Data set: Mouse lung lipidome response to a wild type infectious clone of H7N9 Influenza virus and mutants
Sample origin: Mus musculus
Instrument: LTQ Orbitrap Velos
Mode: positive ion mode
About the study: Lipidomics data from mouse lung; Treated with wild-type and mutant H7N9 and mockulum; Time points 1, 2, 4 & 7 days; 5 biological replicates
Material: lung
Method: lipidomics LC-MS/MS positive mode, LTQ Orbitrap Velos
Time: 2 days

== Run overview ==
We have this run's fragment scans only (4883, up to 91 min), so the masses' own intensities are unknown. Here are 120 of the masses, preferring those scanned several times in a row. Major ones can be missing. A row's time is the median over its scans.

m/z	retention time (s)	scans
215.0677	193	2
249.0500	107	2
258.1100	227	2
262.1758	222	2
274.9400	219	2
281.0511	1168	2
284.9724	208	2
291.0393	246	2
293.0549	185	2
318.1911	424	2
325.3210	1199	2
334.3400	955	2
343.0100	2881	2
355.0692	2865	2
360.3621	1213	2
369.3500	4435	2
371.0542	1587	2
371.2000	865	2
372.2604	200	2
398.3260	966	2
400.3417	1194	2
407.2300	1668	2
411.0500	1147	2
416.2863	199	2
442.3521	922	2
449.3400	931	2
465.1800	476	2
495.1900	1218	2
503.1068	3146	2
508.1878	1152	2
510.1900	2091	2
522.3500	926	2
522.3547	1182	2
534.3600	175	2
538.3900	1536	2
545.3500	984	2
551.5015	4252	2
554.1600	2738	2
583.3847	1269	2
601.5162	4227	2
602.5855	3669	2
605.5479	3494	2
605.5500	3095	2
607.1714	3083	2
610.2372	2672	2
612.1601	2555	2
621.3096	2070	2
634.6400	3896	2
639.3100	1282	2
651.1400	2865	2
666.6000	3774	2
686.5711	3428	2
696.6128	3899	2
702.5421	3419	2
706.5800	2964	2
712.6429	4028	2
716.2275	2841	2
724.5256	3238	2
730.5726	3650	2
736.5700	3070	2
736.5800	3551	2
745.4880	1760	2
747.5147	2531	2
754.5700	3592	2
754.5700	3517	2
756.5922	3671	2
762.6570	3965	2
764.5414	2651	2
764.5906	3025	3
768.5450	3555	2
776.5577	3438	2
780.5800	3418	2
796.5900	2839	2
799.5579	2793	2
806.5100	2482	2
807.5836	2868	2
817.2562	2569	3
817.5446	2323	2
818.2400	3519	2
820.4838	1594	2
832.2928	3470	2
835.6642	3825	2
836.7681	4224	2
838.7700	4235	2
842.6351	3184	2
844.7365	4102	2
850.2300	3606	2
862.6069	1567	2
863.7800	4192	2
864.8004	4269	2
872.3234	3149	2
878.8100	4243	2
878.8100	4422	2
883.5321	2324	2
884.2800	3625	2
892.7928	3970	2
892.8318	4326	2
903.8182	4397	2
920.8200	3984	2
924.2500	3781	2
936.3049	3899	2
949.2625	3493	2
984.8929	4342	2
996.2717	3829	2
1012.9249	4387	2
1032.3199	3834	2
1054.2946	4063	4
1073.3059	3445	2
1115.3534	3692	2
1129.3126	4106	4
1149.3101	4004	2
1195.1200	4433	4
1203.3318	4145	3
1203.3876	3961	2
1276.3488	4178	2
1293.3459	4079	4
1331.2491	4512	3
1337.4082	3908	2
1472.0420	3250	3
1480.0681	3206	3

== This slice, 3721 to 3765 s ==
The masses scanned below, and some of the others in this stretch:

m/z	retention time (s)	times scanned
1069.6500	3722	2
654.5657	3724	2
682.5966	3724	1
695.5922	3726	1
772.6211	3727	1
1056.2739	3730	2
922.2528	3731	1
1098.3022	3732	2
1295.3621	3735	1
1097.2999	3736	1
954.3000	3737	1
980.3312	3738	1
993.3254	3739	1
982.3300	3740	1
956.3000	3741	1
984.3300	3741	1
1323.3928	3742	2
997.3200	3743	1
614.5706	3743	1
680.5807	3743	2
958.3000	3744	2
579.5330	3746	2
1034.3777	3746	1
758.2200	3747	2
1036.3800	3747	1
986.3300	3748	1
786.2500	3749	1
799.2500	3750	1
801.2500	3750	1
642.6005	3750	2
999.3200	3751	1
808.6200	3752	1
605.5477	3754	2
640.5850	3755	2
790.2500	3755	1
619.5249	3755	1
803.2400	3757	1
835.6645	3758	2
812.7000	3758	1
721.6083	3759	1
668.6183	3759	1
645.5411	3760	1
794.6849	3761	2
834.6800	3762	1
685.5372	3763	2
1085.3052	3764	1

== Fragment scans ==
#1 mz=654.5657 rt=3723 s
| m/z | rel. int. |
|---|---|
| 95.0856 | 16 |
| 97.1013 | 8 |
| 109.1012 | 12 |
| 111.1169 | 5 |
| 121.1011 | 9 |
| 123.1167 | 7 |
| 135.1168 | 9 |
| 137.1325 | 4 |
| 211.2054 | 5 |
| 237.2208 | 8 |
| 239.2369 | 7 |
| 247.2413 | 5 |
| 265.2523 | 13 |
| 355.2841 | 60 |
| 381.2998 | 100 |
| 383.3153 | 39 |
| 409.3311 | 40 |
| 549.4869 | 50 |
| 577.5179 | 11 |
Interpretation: [M+NH4]+ of TG 36:1, C39H72O6 (rule-based lipid annotation). Sum composition; the individual chains are not resolved.
Assigned peaks: 95.0856 C7H11+; 97.1013 C7H13+; 109.1012 C8H13+; 111.1169 C8H15+; 121.1011 C9H13+; 123.1167 C9H15+; 135.1168 C10H15+; 137.1325 C10H17+; 211.2054 C14H27O+; 237.2208 C16H29O+; 239.2369 C16H31O+; 247.2413 C18H31+; 265.2523 C18H33O+; 355.2841 C21H39O4+; 381.2998 C23H41O4+; 383.3153 C23H43O4+; 409.3311 C25H45O4+; 549.4869 C35H65O4+; 577.5179 C37H69O4+

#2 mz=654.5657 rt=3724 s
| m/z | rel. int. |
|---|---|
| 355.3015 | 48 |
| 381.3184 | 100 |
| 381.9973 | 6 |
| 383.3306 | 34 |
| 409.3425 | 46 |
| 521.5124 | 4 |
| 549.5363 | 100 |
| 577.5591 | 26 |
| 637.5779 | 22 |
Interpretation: Ion formula C39H76NO6+; adduct and structure open. This scan alone may not settle the call.

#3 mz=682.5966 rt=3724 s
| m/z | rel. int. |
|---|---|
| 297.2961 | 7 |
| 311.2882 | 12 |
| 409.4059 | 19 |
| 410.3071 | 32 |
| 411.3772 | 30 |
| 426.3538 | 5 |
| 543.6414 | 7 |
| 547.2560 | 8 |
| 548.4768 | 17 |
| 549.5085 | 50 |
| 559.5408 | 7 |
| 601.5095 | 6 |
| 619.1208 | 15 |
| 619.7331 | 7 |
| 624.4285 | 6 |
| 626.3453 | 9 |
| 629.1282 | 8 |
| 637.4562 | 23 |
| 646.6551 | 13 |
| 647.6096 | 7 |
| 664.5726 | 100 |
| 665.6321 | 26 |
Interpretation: Likely siloxane background ion. This scan alone may not settle the call. Estimated probability 0.93.

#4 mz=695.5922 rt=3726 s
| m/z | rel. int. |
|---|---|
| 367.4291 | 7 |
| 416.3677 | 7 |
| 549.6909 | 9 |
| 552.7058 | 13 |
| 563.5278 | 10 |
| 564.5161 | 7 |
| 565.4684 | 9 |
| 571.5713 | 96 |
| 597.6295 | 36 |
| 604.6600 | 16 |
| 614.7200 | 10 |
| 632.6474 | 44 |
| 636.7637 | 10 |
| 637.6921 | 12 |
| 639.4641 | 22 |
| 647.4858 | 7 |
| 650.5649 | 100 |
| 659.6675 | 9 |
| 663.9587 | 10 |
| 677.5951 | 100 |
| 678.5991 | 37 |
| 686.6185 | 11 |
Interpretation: Ion formula C41H79N2O6+; adduct and structure open. This ion alone may not settle the call.

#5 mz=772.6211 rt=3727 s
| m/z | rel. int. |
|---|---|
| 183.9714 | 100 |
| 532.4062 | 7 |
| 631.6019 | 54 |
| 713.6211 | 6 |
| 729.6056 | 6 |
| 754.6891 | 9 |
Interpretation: Best ion formula, uncertain: C44H87NO7P+.

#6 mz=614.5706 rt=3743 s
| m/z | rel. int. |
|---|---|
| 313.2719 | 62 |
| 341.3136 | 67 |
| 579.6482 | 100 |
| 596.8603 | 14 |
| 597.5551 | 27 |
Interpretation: Ion formula C37H76NO5+; adduct and structure open.

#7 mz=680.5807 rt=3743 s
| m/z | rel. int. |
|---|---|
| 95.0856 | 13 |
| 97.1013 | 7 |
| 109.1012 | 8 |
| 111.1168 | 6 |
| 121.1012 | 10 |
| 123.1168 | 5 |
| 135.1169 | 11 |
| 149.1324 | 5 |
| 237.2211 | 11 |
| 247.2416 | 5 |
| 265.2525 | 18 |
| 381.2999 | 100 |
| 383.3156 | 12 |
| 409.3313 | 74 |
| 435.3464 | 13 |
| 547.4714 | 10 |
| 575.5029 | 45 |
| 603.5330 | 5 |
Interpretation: triacylglycerol; TG 38:2; C41H74O6; [M+NH4]+.
Assigned peaks: 95.0856 C7H11+; 97.1013 C7H13+; 109.1012 C8H13+; 111.1168 C8H15+; 121.1012 C9H13+; 123.1168 C9H15+; 135.1169 C10H15+; 149.1324 C11H17+; 237.2211 C16H29O+; 247.2416 C18H31+; 265.2525 C18H33O+; 381.2999 C23H41O4+; 383.3156 C23H43O4+; 409.3313 C25H45O4+; 435.3464 C27H47O4+; 547.4714 C35H63O4+; 575.5029 C37H67O4+; 603.5330 C39H71O4+

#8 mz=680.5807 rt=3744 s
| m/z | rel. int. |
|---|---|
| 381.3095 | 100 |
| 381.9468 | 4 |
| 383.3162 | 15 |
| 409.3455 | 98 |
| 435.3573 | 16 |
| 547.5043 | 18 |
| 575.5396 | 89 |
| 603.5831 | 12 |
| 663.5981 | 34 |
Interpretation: Ion formula C41H78NO6+; adduct and structure open. This scan alone may not settle the call.

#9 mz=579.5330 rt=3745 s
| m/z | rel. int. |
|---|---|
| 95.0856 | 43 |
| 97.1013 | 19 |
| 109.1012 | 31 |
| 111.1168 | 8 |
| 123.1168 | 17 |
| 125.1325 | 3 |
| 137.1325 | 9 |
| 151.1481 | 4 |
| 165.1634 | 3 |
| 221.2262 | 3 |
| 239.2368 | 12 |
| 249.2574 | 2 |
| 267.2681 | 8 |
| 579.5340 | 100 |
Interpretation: Ion formula C37H71O4+; adduct and structure open. Estimated probability 1.00. Class: Glycerolipids.
Assigned peaks: 95.0856 C7H11+; 97.1013 C7H13+; 109.1012 C8H13+; 111.1168 C8H15+; 123.1168 C9H15+; 125.1325 C9H17+; 137.1325 C10H17+; 151.1481 C11H19+; 165.1634 C12H21+; 221.2262 C16H29+; 239.2368 C16H31O+; 249.2574 C18H33+; 267.2681 C18H35O+; 579.5340 precursor

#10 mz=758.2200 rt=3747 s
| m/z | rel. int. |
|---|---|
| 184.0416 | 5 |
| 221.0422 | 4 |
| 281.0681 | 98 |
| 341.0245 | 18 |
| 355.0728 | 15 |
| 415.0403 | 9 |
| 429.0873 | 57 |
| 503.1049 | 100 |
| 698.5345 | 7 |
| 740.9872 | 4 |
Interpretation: Likely siloxane background ion. This scan alone may not settle the call. Estimated probability 0.93.

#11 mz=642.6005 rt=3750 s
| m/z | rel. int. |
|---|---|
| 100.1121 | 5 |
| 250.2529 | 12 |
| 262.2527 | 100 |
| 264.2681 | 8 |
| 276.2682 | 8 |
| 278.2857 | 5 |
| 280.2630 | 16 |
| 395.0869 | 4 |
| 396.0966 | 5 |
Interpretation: Best ion formula, uncertain: C39H80NO5+. This scan alone may not settle the call. Estimated probability 0.82.
Assigned peaks: 100.1121 C6H14N+; 250.2529 C17H32N+; 262.2527 C18H32N+; 264.2681 C18H34N+; 276.2682 C19H34N+; 280.2630 C18H34NO+

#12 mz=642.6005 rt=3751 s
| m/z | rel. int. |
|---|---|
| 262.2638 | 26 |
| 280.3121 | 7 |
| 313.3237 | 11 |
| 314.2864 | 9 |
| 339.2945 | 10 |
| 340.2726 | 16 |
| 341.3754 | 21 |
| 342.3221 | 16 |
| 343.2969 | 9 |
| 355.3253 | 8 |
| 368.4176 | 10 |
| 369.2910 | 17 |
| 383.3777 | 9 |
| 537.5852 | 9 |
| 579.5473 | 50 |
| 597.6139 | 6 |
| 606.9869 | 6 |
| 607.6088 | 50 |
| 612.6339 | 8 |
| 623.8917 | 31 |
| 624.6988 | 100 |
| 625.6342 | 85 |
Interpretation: Best ion formula, uncertain: C39H80NO5+. This scan alone may not settle the call. Much of the strong signal is not assigned to this ion.

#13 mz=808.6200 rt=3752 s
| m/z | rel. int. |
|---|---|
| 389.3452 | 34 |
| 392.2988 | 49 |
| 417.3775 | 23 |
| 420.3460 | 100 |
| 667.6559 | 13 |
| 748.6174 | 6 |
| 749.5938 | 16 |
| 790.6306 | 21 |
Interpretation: Best ion formula, uncertain: C47H87NO7P+.

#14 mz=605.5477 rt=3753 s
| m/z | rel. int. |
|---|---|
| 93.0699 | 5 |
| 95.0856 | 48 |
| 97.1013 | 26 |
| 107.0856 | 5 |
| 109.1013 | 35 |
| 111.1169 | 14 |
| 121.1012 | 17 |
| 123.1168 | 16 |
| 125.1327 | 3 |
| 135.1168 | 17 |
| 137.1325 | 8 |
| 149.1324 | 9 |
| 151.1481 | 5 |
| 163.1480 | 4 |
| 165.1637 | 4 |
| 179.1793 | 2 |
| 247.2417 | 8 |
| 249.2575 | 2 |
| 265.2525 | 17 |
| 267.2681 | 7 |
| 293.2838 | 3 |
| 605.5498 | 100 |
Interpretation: Ion formula C39H73O4+; adduct and structure open. Estimated probability 0.96. Class: Glycerolipids.
Assigned peaks: 93.0699 C7H9+; 95.0856 C7H11+; 97.1013 C7H13+; 107.0856 C8H11+; 109.1013 C8H13+; 111.1169 C8H15+; 121.1012 C9H13+; 123.1168 C9H15+; 125.1327 C9H17+; 135.1168 C10H15+; 137.1325 C10H17+; 149.1324 C11H17+; 151.1481 C11H19+; 163.1480 C12H19+; 165.1637 C12H21+; 179.1793 C13H23+; 247.2417 C18H31+; 249.2575 C18H33+; 265.2525 C18H33O+; 267.2681 C18H35O+; 293.2838 C20H37O+; 605.5498 precursor

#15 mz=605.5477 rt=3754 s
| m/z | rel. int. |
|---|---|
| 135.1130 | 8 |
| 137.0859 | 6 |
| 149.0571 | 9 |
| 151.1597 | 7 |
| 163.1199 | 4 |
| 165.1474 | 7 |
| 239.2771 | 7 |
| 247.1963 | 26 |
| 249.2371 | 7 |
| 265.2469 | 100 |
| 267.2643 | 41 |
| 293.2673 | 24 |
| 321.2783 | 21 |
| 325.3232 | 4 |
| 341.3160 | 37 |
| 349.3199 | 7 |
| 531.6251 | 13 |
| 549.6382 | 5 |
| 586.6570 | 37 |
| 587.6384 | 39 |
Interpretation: Best ion formula, uncertain: C39H73O4+. This scan alone may not settle the call.

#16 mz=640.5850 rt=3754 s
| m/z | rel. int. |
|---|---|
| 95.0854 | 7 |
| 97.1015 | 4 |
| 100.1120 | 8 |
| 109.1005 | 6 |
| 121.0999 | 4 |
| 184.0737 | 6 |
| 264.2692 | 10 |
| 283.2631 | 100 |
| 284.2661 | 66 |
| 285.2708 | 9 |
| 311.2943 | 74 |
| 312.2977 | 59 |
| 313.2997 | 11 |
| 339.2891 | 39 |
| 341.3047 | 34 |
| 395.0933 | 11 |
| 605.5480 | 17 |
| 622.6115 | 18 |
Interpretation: The fragments point to diacylglycerol: DG 18:0_18:1, C39H74O5, [M+NH4]+.
Assigned peaks: 95.0854 C7H11+; 97.1015 C7H13+; 100.1120 C6H14N+; 109.1005 C8H13+; 264.2692 C18H34N+; 283.2631 C18H35O2+; 311.2943 C20H39O2+; 339.2891 C21H39O3+; 341.3047 C21H41O3+; 605.5480 C39H73O4+

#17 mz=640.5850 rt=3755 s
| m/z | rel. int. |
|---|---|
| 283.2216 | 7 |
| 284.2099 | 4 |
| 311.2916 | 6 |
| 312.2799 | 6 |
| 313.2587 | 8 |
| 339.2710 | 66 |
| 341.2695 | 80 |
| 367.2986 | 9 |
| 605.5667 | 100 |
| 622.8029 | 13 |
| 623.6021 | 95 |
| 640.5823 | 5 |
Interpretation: Ion formula C39H78NO5+; adduct and structure open. This scan alone may not settle the call. Much of the strong signal is not assigned to this ion.

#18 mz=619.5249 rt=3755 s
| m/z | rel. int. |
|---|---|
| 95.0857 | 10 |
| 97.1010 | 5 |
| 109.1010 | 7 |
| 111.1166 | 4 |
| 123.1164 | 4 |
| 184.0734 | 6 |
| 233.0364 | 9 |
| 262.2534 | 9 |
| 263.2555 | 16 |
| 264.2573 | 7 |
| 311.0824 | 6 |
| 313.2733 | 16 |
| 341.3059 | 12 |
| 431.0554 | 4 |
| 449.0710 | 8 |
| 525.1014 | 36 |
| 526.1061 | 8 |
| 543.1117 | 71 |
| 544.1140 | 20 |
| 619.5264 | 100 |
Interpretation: Ion formula C37H72NaO5+; adduct and structure open.

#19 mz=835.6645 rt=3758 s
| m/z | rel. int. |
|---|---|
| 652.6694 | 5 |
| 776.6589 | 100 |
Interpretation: Ion formula C47H93N2NaO6P+; adduct and structure open. This scan alone may not settle the call.

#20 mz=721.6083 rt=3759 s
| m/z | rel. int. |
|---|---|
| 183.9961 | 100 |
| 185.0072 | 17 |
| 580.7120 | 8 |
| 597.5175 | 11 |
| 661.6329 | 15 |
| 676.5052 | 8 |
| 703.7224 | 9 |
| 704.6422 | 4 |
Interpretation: Best ion formula, uncertain: C43H81N2O6+. This ion alone may not settle the call. Much of the strong signal is not assigned to this ion.

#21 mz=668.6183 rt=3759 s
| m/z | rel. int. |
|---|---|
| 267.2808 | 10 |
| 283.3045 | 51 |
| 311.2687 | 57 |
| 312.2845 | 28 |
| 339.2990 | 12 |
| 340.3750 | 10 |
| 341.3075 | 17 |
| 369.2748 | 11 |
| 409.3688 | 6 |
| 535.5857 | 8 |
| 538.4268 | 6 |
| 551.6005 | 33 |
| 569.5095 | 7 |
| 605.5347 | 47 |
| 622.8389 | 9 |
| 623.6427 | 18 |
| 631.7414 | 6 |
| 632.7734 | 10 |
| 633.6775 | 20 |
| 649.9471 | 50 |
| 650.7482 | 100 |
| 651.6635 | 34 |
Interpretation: Best ion formula, uncertain: C41H82NO5+. Much of the strong signal is not assigned to this ion.

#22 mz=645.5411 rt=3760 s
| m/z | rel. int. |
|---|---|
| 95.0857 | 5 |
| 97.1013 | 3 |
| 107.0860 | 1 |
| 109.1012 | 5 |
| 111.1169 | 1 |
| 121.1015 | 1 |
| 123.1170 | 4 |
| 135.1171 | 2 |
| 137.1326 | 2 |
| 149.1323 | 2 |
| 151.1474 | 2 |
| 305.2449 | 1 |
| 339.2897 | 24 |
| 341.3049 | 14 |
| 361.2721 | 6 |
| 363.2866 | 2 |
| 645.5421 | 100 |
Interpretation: Ion C39H74NaO5+, likely [M+Na]+ of C39H74O5; structure open. Estimated probability 0.98. Class: Glycerolipids.
Assigned peaks: 95.0857 C7H11+; 97.1013 C7H13+; 107.0860 C8H11+; 109.1012 C8H13+; 111.1169 C8H15+; 121.1015 C9H13+; 123.1170 C9H15+; 135.1171 C10H15+; 137.1326 C10H17+; 149.1323 C11H17+; 151.1474 C11H19+; 305.2449 C18H34NaO2+; 339.2897 C21H39O3+; 341.3049 C21H41O3+; 361.2721 C21H38NaO3+; 363.2866 C21H40NaO3+; 645.5421 precursor

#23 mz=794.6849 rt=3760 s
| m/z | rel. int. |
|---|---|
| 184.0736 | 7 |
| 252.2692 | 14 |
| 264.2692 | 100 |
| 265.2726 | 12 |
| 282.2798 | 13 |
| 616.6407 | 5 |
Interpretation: Ion C48H92NO7+, likely [M+H-H2O]+ of C48H93NO8; structure open. Estimated probability 0.99. Class: Sphingolipids.
Assigned peaks: 252.2692 C17H34N+; 264.2692 C18H34N+; 282.2798 C18H36NO+; 616.6407 C42H82NO+

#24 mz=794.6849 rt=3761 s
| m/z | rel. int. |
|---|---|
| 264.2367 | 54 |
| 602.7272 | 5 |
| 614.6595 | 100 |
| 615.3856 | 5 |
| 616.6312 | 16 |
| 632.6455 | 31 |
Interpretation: Ion C48H92NO7+, likely [M+H-H2O]+ of C48H93NO8; structure open. Estimated probability 0.92. Class: Sphingolipids. This scan alone may not settle the call.
Assigned peaks: 614.6595 C43H84N+

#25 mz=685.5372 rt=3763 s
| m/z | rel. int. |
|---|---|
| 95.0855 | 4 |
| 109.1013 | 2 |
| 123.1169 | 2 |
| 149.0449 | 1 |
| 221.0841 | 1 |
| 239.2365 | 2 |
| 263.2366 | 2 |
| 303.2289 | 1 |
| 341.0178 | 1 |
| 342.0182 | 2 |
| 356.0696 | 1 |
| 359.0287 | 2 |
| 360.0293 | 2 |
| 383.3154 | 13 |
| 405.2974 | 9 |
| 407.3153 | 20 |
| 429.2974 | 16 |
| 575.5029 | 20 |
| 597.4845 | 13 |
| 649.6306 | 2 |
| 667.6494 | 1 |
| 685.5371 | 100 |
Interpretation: Ion C41H74NaO6+, likely [M+Na]+ of C41H74O6; structure open. Estimated probability 0.98. Class: Glycerolipids.
Assigned peaks: 95.0855 C7H11+; 109.1013 C8H13+; 123.1169 C9H15+; 149.0449 C5H9O5+; 239.2365 C16H31O+; 263.2366 C18H31O+; 303.2289 C18H32NaO2+; 383.3154 C23H43O4+; 405.2974 C23H42NaO4+; 407.3153 C25H43O4+; 429.2974 C25H42NaO4+; 597.4845 C37H66NaO4+; 685.5371 precursor

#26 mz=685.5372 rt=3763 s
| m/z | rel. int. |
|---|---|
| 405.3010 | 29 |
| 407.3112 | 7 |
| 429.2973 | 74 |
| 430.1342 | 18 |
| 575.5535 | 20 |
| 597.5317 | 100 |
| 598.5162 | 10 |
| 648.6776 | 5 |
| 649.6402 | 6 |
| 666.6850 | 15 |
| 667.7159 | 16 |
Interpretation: Ion formula C41H74NaO6+; adduct and structure open. This scan alone may not settle the call.

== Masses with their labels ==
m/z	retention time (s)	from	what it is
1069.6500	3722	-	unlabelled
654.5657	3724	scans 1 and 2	TG 36:1, C39H72O6 [M+NH4]+
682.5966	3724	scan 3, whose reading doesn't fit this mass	unlabelled
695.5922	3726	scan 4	probably C41H79N2O6+
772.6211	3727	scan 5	tentatively C44H87NO7P+
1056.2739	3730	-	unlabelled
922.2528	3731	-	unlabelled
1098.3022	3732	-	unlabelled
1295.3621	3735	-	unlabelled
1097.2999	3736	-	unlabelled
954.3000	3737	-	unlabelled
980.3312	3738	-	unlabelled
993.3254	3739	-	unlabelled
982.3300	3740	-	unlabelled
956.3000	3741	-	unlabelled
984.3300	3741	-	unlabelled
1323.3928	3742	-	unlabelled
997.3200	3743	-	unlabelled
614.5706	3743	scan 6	probably C37H76NO5+
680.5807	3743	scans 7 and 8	TG 38:2, C41H74O6 [M+NH4]+
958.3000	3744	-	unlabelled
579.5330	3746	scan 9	C37H71O4+
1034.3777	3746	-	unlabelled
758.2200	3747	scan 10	probably a siloxane background ion
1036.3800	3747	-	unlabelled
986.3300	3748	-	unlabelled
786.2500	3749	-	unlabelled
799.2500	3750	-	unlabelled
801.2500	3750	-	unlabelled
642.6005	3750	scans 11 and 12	tentatively C39H80NO5+
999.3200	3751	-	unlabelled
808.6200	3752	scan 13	tentatively C47H87NO7P+
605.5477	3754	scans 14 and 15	C39H73O4+
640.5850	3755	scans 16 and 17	DG 18:0_18:1, C39H74O5 [M+NH4]+
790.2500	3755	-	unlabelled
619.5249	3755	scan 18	probably C37H72NaO5+
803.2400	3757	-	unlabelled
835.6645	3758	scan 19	probably C47H93N2NaO6P+
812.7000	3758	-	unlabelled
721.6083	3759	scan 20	tentatively C43H81N2O6+ (the spectrum may be mixed)
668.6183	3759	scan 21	tentatively C41H82NO5+ (the spectrum may be mixed)
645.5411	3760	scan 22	probably C39H74O5 [M+Na]+
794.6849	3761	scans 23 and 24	probably C48H93NO8 [M+H-H2O]+
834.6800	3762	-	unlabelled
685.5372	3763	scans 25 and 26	probably C41H74O6 [M+Na]+
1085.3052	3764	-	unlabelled